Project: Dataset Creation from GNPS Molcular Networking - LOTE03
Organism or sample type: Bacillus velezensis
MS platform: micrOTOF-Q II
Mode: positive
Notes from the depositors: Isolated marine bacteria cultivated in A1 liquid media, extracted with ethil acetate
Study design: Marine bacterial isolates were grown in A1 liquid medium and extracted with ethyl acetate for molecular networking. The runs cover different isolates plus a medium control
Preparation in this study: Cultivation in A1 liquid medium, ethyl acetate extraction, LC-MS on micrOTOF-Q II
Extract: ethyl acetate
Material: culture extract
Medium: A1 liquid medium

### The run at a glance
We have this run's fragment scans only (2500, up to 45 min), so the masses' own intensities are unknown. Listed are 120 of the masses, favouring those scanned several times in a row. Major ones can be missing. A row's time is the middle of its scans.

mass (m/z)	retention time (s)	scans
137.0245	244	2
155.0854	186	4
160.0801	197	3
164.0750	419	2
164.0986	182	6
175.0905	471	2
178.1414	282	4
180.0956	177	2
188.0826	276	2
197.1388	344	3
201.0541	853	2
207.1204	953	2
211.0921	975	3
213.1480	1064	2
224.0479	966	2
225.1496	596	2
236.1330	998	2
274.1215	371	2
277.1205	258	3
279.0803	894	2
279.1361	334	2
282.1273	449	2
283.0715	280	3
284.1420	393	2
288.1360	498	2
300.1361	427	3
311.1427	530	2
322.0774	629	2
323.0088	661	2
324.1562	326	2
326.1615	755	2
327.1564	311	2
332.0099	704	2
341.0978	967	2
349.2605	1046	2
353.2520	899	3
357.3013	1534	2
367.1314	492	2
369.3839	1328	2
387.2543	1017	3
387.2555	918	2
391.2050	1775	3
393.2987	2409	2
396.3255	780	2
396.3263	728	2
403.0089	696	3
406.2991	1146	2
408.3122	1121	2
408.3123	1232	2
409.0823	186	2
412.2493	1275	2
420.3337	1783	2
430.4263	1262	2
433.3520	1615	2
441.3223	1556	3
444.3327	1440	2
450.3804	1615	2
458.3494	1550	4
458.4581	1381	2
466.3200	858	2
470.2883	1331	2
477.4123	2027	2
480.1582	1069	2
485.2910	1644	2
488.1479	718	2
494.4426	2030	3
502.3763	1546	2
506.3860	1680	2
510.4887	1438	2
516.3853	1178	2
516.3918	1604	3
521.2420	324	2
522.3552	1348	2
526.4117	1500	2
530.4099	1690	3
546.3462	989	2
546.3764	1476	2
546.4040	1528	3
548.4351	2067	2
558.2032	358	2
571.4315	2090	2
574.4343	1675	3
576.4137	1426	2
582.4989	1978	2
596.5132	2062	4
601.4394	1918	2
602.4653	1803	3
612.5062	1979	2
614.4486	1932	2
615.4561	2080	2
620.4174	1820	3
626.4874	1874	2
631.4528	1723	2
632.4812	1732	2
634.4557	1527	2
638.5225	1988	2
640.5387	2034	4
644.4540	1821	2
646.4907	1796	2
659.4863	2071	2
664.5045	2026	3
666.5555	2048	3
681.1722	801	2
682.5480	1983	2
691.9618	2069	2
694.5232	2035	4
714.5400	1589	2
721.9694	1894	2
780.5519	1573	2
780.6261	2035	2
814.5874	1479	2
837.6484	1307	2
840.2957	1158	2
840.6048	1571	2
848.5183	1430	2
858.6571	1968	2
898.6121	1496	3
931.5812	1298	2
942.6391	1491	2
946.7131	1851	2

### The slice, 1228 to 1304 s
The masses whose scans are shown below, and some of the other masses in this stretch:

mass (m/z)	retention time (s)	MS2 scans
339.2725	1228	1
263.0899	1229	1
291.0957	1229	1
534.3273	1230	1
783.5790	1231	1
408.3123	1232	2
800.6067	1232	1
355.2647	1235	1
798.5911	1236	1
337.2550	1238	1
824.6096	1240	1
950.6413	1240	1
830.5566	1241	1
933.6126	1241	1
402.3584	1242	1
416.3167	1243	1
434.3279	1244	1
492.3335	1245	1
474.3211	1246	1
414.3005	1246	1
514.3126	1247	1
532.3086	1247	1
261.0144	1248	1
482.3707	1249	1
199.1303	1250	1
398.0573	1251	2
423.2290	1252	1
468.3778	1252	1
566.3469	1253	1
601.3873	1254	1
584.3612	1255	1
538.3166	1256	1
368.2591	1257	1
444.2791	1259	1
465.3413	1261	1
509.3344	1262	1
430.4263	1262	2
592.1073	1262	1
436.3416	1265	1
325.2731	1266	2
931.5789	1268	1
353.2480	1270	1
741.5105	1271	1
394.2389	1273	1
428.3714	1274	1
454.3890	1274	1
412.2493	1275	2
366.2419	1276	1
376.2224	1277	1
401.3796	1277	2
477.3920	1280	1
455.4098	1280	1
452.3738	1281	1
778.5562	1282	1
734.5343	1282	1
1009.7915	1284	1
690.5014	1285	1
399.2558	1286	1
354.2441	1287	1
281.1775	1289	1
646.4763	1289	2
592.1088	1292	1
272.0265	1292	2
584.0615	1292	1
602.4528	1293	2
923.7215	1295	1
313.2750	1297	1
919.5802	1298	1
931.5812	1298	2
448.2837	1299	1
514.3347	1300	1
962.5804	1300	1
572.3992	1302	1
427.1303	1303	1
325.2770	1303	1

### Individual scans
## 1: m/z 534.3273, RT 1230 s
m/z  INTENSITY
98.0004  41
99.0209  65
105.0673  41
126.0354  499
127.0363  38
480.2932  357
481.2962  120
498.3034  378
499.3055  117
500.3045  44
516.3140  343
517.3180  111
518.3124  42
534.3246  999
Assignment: Tentative composition C30H48NO5S+.
Annotated peaks:
- 480.2932 C30H42NO2S+ (3 H2O lost)
- 498.3034 C30H44NO3S+ (2 H2O lost)
- 516.3140 C30H46NO4S+ (H2O lost)
- 534.3246 precursor
Possible structures for C30H47NO5S [M+H]+ (probability):
- 15% Cc1ncsc1CCOC(=O)CCC(C)C1CCC2C3C(O)CC4CC(O)CCC4(C)C3CC(O)C12C (in silico)
- 85% not listed

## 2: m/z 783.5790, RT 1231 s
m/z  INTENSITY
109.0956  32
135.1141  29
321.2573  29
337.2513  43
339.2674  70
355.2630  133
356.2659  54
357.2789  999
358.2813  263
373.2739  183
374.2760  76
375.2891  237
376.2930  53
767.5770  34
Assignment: [M+H]+ of C48H78O8; a weak lead is CC(CCC(=O)O)C1CCC2C3C(O)CC4CC(OC(=O)CCC(C)C5CCC6C7C(O)CC8CC(O)CCC8(C)C7CC(O)C56C)CCC4(C)C3CCC12C or something close to it.
Annotated peaks:
- 337.2513 C24H33O+
- 339.2674 C24H35O+
- 355.2630 C24H35O2+
- 357.2789 C24H37O2+
- 373.2739 C24H37O3+
- 375.2891 C24H39O3+
Possible structures for C48H78O8 [M+H]+ (probability):
- 33% CC(CCC(=O)O)C1CCC2C3C(O)CC4CC(OC(=O)CCC(C)C5CCC6C7C(O)CC8CC(O)CCC8(C)C7CC(O)C56C)CCC4(C)C3CCC12C
- 10% CC(CCC(=O)OC1CCC2(C)C(C1)CC(O)C1C2CC(O)C2(C)C(C(C)CCC(=O)O)CCC12)C1CCC2C3CCC4CC(O)CCC4(C)C3CC(O)C12C
- 7% CC(CCC(=O)OC1CCC2(C)C(C1)CC(O)C1C2CC(O)C2(C)C(C(C)CCC(=O)O)CCC12)C1CCC2C3C(O)CC4CC(O)CCC4(C)C3CCC12C
- 50% not listed

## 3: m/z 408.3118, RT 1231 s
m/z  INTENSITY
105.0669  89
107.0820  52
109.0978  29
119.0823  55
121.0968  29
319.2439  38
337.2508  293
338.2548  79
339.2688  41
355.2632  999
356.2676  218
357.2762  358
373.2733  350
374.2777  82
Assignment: [M+NH4]+ of C24H38O4; a weak lead is 7alpha-hydroxy-3-oxo-5beta-cholan-24-oate, CC(CCC(=O)O)C1CCC2C3C(O)CC4CC(=O)CCC4(C)C3CCC12C or something close to it. A better scan would help confirm this.
Annotated peaks:
- 337.2508 C24H33O+
- 355.2632 C24H35O2+ (2 H2O + NH3 lost)
- 373.2733 C24H37O3+ (H2O + NH3 lost)

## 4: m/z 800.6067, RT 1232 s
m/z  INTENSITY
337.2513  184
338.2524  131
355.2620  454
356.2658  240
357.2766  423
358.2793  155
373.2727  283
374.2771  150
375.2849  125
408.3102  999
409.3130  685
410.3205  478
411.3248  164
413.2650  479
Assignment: Comes out with scan 2, and together they fit one molecule, C48H78O8, as [M+H]+ there and [M+NH4]+ here. That would make the ion C48H82NO8+.
Annotated peaks:
- 337.2513 C24H33O+
- 338.2524 C16H36NO6+
- 355.2620 C24H35O2+
- 357.2766 C24H37O2+
- 373.2727 C24H37O3+
- 408.3102 C24H42NO4+
- 409.3130 C28H41O2+
- 410.3205 C28H42O2+•

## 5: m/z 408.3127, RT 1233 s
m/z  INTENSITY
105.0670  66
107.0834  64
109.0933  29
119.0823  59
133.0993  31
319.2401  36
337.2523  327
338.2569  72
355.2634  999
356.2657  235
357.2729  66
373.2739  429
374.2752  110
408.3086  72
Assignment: [M+NH4]+ of C24H38O4; a weak lead is 7alpha-hydroxy-3-oxo-5beta-cholan-24-oate, CC(CCC(=O)O)C1CCC2C3C(O)CC4CC(=O)CCC4(C)C3CCC12C or something close to it. A better scan would help confirm this.
Annotated peaks:
- 337.2523 C24H33O+
- 355.2634 C24H35O2+ (2 H2O + NH3 lost)
- 373.2739 C24H37O3+ (H2O + NH3 lost)
- 408.3086 precursor

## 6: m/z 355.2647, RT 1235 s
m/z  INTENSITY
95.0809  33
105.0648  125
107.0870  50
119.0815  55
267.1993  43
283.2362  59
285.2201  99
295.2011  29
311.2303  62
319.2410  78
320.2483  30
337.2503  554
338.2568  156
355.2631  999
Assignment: Tentative composition C24H35O2+. This ion alone may not settle the call.

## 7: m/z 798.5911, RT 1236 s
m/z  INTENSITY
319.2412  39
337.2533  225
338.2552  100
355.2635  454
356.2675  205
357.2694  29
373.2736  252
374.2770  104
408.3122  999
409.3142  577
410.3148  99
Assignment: Comes out with scan 3, and the two masses fit one molecule, C24H38O4, as [M+NH4]+ there and [2M+NH4]+ here. [2M+NH4]+ of C24H38O4; a weak lead is 7alpha-hydroxy-3-oxo-5beta-cholan-24-oate, CC(CCC(=O)O)C1CCC2C3C(O)CC4CC(=O)CCC4(C)C3CCC12C or something close to it. Likely class: Steroids and steroid derivatives. This ion alone may not settle the call.
Annotated peaks:
- 337.2533 C24H33O+
- 355.2635 C24H35O2+
- 373.2736 C24H37O3+
- 408.3122 C24H42NO4+
- 409.3142 C21H45O7+

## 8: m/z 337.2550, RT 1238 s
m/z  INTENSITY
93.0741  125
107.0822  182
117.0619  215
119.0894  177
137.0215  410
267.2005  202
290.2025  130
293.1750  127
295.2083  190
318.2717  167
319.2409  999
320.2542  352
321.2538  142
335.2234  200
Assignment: Precursor loses C3H6 to 295.2083. No formula scored well. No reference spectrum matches.

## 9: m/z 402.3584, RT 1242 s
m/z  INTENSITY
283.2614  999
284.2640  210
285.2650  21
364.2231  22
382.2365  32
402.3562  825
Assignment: [M]+ of C23H48NO4; probably 2-hexadecanoyloxyethyl-bis(2-hydroxyethyl)-methylazanium, CCCCCCCCCCCCCCCC(=O)OCC[N+](C)(CCO)CCO or a near isomer.
Annotated peaks:
- 283.2614 C18H35O2+
- 402.3562 precursor

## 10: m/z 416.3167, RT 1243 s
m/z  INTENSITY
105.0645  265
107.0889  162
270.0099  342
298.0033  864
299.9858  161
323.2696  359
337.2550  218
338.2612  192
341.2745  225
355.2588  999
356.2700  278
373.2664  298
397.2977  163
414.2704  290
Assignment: Tentative composition C26H42NO3+. Some main peaks are unassigned, so the spectrum may be mixed.

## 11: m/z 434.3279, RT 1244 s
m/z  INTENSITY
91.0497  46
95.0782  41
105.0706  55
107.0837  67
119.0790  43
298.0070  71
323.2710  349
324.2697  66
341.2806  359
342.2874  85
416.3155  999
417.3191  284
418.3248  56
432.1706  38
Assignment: Precursor loses H2O to 416.3155. Low-mass fragments fit 105.0706 C8H9+. No formula scored well. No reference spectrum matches.

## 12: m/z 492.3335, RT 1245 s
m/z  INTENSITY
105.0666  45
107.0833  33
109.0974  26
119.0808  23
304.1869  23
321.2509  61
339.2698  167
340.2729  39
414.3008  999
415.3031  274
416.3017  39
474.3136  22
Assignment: Likely formula C28H45NO6 ([M+H]+, ion C28H46NO6+).
Annotated peaks:
- 339.2698 C24H35O+
- 414.3008 C26H40NO3+ (C2H6O3 lost)
Possible structures for C28H45NO6 [M+H]+ (probability):
- 9% CC(=O)OC1CCC2(C)C(CCC3C2CC(O)C2(C)C(C(C)CCC(=O)NCC(=O)O)CCC32)C1 (in silico)
- 3% CC(=O)OC1CCC2(C)C(C1)CC(O)C1C2CCC2(C)C(C(C)CCC(=O)NCC(=O)O)CCC12 (in silico)
- 88% not listed

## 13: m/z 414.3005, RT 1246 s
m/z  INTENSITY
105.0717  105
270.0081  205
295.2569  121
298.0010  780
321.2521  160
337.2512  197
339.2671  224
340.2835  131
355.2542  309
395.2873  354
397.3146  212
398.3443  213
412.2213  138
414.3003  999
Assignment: Precursor loses C2H5NO2 to 339.2671. No formula scored well. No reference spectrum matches.

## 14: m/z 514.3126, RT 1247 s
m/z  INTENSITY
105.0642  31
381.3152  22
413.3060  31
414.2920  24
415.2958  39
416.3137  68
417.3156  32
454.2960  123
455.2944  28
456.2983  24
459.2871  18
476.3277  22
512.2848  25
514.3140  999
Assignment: Elutes with scan 12, and together they fit one molecule, C28H45NO6, as [M+H]+ there and [M+Na]+ here. So this ion is probably C28H45NNaO6+.

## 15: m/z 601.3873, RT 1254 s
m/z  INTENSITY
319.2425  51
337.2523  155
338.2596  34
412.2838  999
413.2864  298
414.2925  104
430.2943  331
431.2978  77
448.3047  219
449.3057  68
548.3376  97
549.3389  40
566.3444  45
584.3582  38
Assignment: Likely formula C34H49NO7 ([M+NH4]+, ion C34H53N2O7+). Likely class: Steroids and steroid derivatives.
Annotated peaks:
- 319.2425 C24H31+
- 337.2523 C24H33O+
- 412.2838 C26H38NO3+
- 430.2943 C26H40NO4+
- 448.3047 C26H42NO5+
- 548.3376 C34H46NO5+ (2 H2O + NH3 lost)
- 566.3444 C34H48NO6+ (H2O + NH3 lost)
Possible structures for C34H49NO7 [M+NH4]+ (probability):
- 9% CC(CCC(=O)NCC(=O)O)C1CCC2C3C(O)CC4CC(OC(=O)Cc5ccccc5)CCC4(C)C3CC(O)C12C (in silico)
- 5% CC(CCC(=O)NCC(=O)O)C1CCC2C3C(O)CC4CC(O)CCC4(C)C3CC(OC(=O)Cc3ccccc3)C12C (in silico)
- 86% not listed

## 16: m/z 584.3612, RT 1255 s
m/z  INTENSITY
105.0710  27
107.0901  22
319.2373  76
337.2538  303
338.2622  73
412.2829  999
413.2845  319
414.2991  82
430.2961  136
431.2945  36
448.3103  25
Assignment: Elutes with scan 15, and the two masses fit one molecule, C34H49NO7, as [M+NH4]+ there and [M+H]+ here. That would make the ion C34H50NO7+.
Annotated peaks:
- 337.2538 C24H33O+
- 414.2991 C26H40NO3+
- 430.2961 C26H40NO4+

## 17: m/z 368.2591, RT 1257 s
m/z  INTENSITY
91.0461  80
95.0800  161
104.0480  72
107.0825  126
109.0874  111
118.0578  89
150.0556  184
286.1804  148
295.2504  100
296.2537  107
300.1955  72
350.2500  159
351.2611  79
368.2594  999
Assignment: Precursor loses C5H8 to 300.1955. No formula scored well. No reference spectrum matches.

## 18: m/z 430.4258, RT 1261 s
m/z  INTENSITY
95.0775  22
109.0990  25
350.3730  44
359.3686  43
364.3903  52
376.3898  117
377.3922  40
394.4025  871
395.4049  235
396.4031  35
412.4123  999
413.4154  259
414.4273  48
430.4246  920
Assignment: Precursor loses H2O to 412.4123, 2 H2O to 394.4025. Ranked ion formulas (unconfirmed): C26H56NO3+ 0.88. Top candidate: [M+H]+ of C26H55NO3. Under C26H56NO3+: fragments: 412.4123 C26H54NO2+, 394.4025 C26H52NO+, 359.3686 C26H47+. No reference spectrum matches.

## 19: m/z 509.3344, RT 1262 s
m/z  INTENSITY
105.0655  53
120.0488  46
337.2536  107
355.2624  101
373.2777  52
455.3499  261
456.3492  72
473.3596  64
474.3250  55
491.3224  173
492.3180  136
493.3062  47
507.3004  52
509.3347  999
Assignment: Precursor loses H2O to 491.3224. Low-mass fragments fit 105.0655 C3H9N2O2+. No formula scored well. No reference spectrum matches.

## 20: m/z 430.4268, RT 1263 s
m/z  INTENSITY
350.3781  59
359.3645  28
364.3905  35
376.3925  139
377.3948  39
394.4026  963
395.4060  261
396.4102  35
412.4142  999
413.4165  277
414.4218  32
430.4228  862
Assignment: Likely formula C26H55NO3 ([M+H]+, ion C26H56NO3+).
Annotated peaks:
- 350.3781 C24H48N+
- 376.3925 C26H50N+ (3 H2O lost)
- 394.4026 C26H52NO+ (2 H2O lost)
- 412.4142 C26H54NO2+ (H2O lost)
- 430.4228 precursor

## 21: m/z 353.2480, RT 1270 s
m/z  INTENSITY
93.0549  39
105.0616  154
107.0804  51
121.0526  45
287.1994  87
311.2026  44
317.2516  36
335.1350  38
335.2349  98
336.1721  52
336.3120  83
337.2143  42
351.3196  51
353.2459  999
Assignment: Precursor loses H2O to 335.2349. Low-mass fragments fit 107.0804 C3H11N2O2+, 93.0549 C3H9O3+. No formula scored well. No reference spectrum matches.

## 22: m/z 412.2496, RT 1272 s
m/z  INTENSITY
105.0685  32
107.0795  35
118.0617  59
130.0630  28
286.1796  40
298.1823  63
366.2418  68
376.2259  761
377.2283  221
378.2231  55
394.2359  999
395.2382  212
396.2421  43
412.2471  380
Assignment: Precursor loses H2O to 394.2359, 2 H2O to 376.2259. No formula scored well. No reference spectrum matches.

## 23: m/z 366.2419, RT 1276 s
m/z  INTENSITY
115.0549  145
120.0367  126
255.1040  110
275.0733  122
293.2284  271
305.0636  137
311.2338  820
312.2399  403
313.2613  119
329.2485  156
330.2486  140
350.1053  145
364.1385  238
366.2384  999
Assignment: Low-mass fragments fit 115.0549 C9H7+. No formula scored well. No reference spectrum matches.

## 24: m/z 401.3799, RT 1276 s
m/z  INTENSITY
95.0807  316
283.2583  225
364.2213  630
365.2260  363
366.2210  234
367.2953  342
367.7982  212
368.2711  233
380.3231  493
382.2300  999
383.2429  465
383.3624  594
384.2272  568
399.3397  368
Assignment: No formula scored well. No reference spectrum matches.

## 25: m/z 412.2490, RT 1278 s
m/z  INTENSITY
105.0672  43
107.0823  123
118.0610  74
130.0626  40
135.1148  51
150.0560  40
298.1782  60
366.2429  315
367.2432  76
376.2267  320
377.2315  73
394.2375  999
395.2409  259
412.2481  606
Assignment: Precursor loses H2O to 394.2375, 2 H2O to 376.2267, CH2O2 to 366.2429. Ranked ion formulas (unconfirmed): C23H35NNaO4+ 0.16. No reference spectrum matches.

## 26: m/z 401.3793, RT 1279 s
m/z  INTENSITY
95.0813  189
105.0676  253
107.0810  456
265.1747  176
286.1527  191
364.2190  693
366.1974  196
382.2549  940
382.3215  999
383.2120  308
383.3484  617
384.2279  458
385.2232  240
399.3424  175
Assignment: Low-mass fragments fit 107.0810 C3H11N2O2+. No formula scored well. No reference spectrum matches.

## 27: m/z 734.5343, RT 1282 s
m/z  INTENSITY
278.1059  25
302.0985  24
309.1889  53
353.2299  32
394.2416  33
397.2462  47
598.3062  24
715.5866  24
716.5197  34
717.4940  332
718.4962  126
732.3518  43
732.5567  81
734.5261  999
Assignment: Precursor loses H2O to 716.5197. Ranked ion formulas (unconfirmed): C41H72N3O8+ 0.13. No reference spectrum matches.

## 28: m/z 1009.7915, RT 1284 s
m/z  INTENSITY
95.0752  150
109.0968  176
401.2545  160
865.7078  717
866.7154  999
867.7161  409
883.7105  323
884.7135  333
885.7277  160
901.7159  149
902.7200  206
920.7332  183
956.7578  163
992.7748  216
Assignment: No formula scored well. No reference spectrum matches.

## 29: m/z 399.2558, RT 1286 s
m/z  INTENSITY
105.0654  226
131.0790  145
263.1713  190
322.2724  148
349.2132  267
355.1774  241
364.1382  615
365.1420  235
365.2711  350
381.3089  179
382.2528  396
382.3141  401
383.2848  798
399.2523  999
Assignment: Low-mass fragments fit 105.0654 C3H9N2O2+. No formula scored well. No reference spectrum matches.

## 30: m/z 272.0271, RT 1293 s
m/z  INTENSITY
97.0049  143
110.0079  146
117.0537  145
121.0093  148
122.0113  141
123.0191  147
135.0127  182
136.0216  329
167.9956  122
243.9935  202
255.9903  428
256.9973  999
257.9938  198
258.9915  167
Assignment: Precursor loses C2H4 to 243.9935. No formula scored well. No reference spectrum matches.

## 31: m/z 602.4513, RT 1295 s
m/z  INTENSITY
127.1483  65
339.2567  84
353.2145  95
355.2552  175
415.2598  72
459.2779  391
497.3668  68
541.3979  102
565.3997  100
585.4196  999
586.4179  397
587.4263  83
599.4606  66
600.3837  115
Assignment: Precursor loses NH3 to 585.4196. Low-mass fragments fit 127.1483 C9H19+. No formula scored well. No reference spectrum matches.

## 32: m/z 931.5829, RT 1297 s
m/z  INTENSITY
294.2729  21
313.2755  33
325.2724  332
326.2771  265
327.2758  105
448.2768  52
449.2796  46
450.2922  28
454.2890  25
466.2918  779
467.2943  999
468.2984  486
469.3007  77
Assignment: Tentative composition C44H89N2O14P2+.
Annotated peaks:
- 325.2724 C20H37O3+
- 466.2918 C22H45NO7P+

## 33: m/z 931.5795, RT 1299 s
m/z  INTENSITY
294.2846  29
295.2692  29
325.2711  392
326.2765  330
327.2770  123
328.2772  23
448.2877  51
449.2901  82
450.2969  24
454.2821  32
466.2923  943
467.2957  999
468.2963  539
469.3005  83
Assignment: Tentative composition C44H89N2O14P2+.

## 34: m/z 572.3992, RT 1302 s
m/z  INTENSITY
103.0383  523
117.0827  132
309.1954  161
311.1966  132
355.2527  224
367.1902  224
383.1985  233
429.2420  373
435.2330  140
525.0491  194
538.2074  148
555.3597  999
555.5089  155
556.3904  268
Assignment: Low-mass fragments fit 103.0383 C4H7O3+. No formula scored well. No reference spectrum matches.

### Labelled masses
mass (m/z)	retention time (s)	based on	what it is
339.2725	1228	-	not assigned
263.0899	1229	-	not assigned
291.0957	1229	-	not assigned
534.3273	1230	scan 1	tentatively C30H48NO5S+
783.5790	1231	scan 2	tentatively CC(CCC(=O)O)C1CCC2C3C(O)CC4CC(OC(=O)CCC(C)C5CCC6C7C(O)CC8CC(O)CCC8(C)C7CC(O)C56C)CCC4(C)C3CCC12C or an isomer, C48H78O8 [M+H]+
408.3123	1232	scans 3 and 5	tentatively 7alpha-hydroxy-3-oxo-5beta-cholan-24-oate or an isomer, C24H38O4 [M+NH4]+
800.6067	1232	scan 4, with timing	probably [M+NH4]+ of the molecule that gives 783.5790 (C48H78O8)
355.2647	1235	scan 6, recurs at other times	tentatively C24H35O2+ (perhaps background, or a peak's tail)
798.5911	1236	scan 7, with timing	probably [2M+NH4]+ of the molecule that gives 408.3123 (tentatively 7alpha-hydroxy-3-oxo-5beta-cholan-24-oate or an isomer)
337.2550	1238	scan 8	not assigned
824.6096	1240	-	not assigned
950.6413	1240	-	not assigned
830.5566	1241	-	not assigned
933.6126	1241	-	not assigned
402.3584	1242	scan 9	likely 2-hexadecanoyloxyethyl-bis(2-hydroxyethyl)-methylazanium or an isomer, C23H48NO4 [M]+, usually a lab contaminant
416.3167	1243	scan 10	tentatively C26H42NO3+ (the spectrum may be mixed)
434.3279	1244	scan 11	not assigned
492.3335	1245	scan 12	probably C28H45NO6 [M+H]+
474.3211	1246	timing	probably [M+H-H2O]+ of the molecule that gives 492.3335 (C28H45NO6)
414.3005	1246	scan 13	not assigned
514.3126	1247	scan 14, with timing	probably [M+Na]+ of the molecule that gives 492.3335 (C28H45NO6)
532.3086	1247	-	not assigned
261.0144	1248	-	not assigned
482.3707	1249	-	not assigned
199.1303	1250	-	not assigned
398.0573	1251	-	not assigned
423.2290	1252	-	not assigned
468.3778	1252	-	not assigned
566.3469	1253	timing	probably [M+H-H2O]+ of the molecule that gives 601.3873 (C34H49NO7)
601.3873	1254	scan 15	probably C34H49NO7 [M+NH4]+
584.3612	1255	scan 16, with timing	probably [M+H]+ of the molecule that gives 601.3873 (C34H49NO7)
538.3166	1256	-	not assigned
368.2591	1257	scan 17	not assigned
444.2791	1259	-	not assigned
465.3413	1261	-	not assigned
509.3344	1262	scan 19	not assigned
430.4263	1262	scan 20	probably C26H55NO3 [M+H]+
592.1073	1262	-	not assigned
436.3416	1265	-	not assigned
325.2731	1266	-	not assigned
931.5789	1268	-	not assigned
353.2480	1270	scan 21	not assigned
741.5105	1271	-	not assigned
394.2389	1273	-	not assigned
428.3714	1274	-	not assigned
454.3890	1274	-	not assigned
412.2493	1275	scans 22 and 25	not assigned
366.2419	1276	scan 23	not assigned
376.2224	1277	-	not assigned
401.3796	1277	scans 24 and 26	not assigned
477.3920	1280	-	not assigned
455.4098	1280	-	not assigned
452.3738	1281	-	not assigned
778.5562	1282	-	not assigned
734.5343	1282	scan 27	not assigned
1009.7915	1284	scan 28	not assigned
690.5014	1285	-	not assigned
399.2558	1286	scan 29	not assigned
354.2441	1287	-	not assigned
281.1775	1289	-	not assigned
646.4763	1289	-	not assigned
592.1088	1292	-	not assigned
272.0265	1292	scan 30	not assigned
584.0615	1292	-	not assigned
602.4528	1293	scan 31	not assigned
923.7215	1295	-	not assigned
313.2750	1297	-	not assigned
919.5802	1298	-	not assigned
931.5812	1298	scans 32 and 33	tentatively C44H89N2O14P2+
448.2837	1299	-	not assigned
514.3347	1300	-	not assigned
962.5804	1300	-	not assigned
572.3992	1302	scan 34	not assigned
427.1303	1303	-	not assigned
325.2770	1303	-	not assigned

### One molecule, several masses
- At 1231 s, 2 masses probably come from one molecule, tentatively CC(CCC(=O)O)C1CCC2C3C(O)CC4CC(OC(=O)CCC(C)C5CCC6C7C(O)CC8CC(O)CCC8(C)C7CC(O)C56C)CCC4(C)C3CCC12C or an isomer (C48H78O8): 783.5790 [M+H]+ and 800.6067 [M+NH4]+.
- At 1232 s, 2 masses probably come from one molecule, tentatively 7alpha-hydroxy-3-oxo-5beta-cholan-24-oate or an isomer (C24H38O4): 408.3123 [M+NH4]+ and 798.5911 [2M+NH4]+.
- At 1245 s, 3 masses probably come from one molecule, C28H45NO6: 492.3335 [M+H]+, 514.3126 [M+Na]+ and 474.3211 [M+H-H2O]+.
- At 1254 s, 3 masses probably come from one molecule, C34H49NO7: 601.3873 [M+NH4]+, 584.3612 [M+H]+ and 566.3469 [M+H-H2O]+.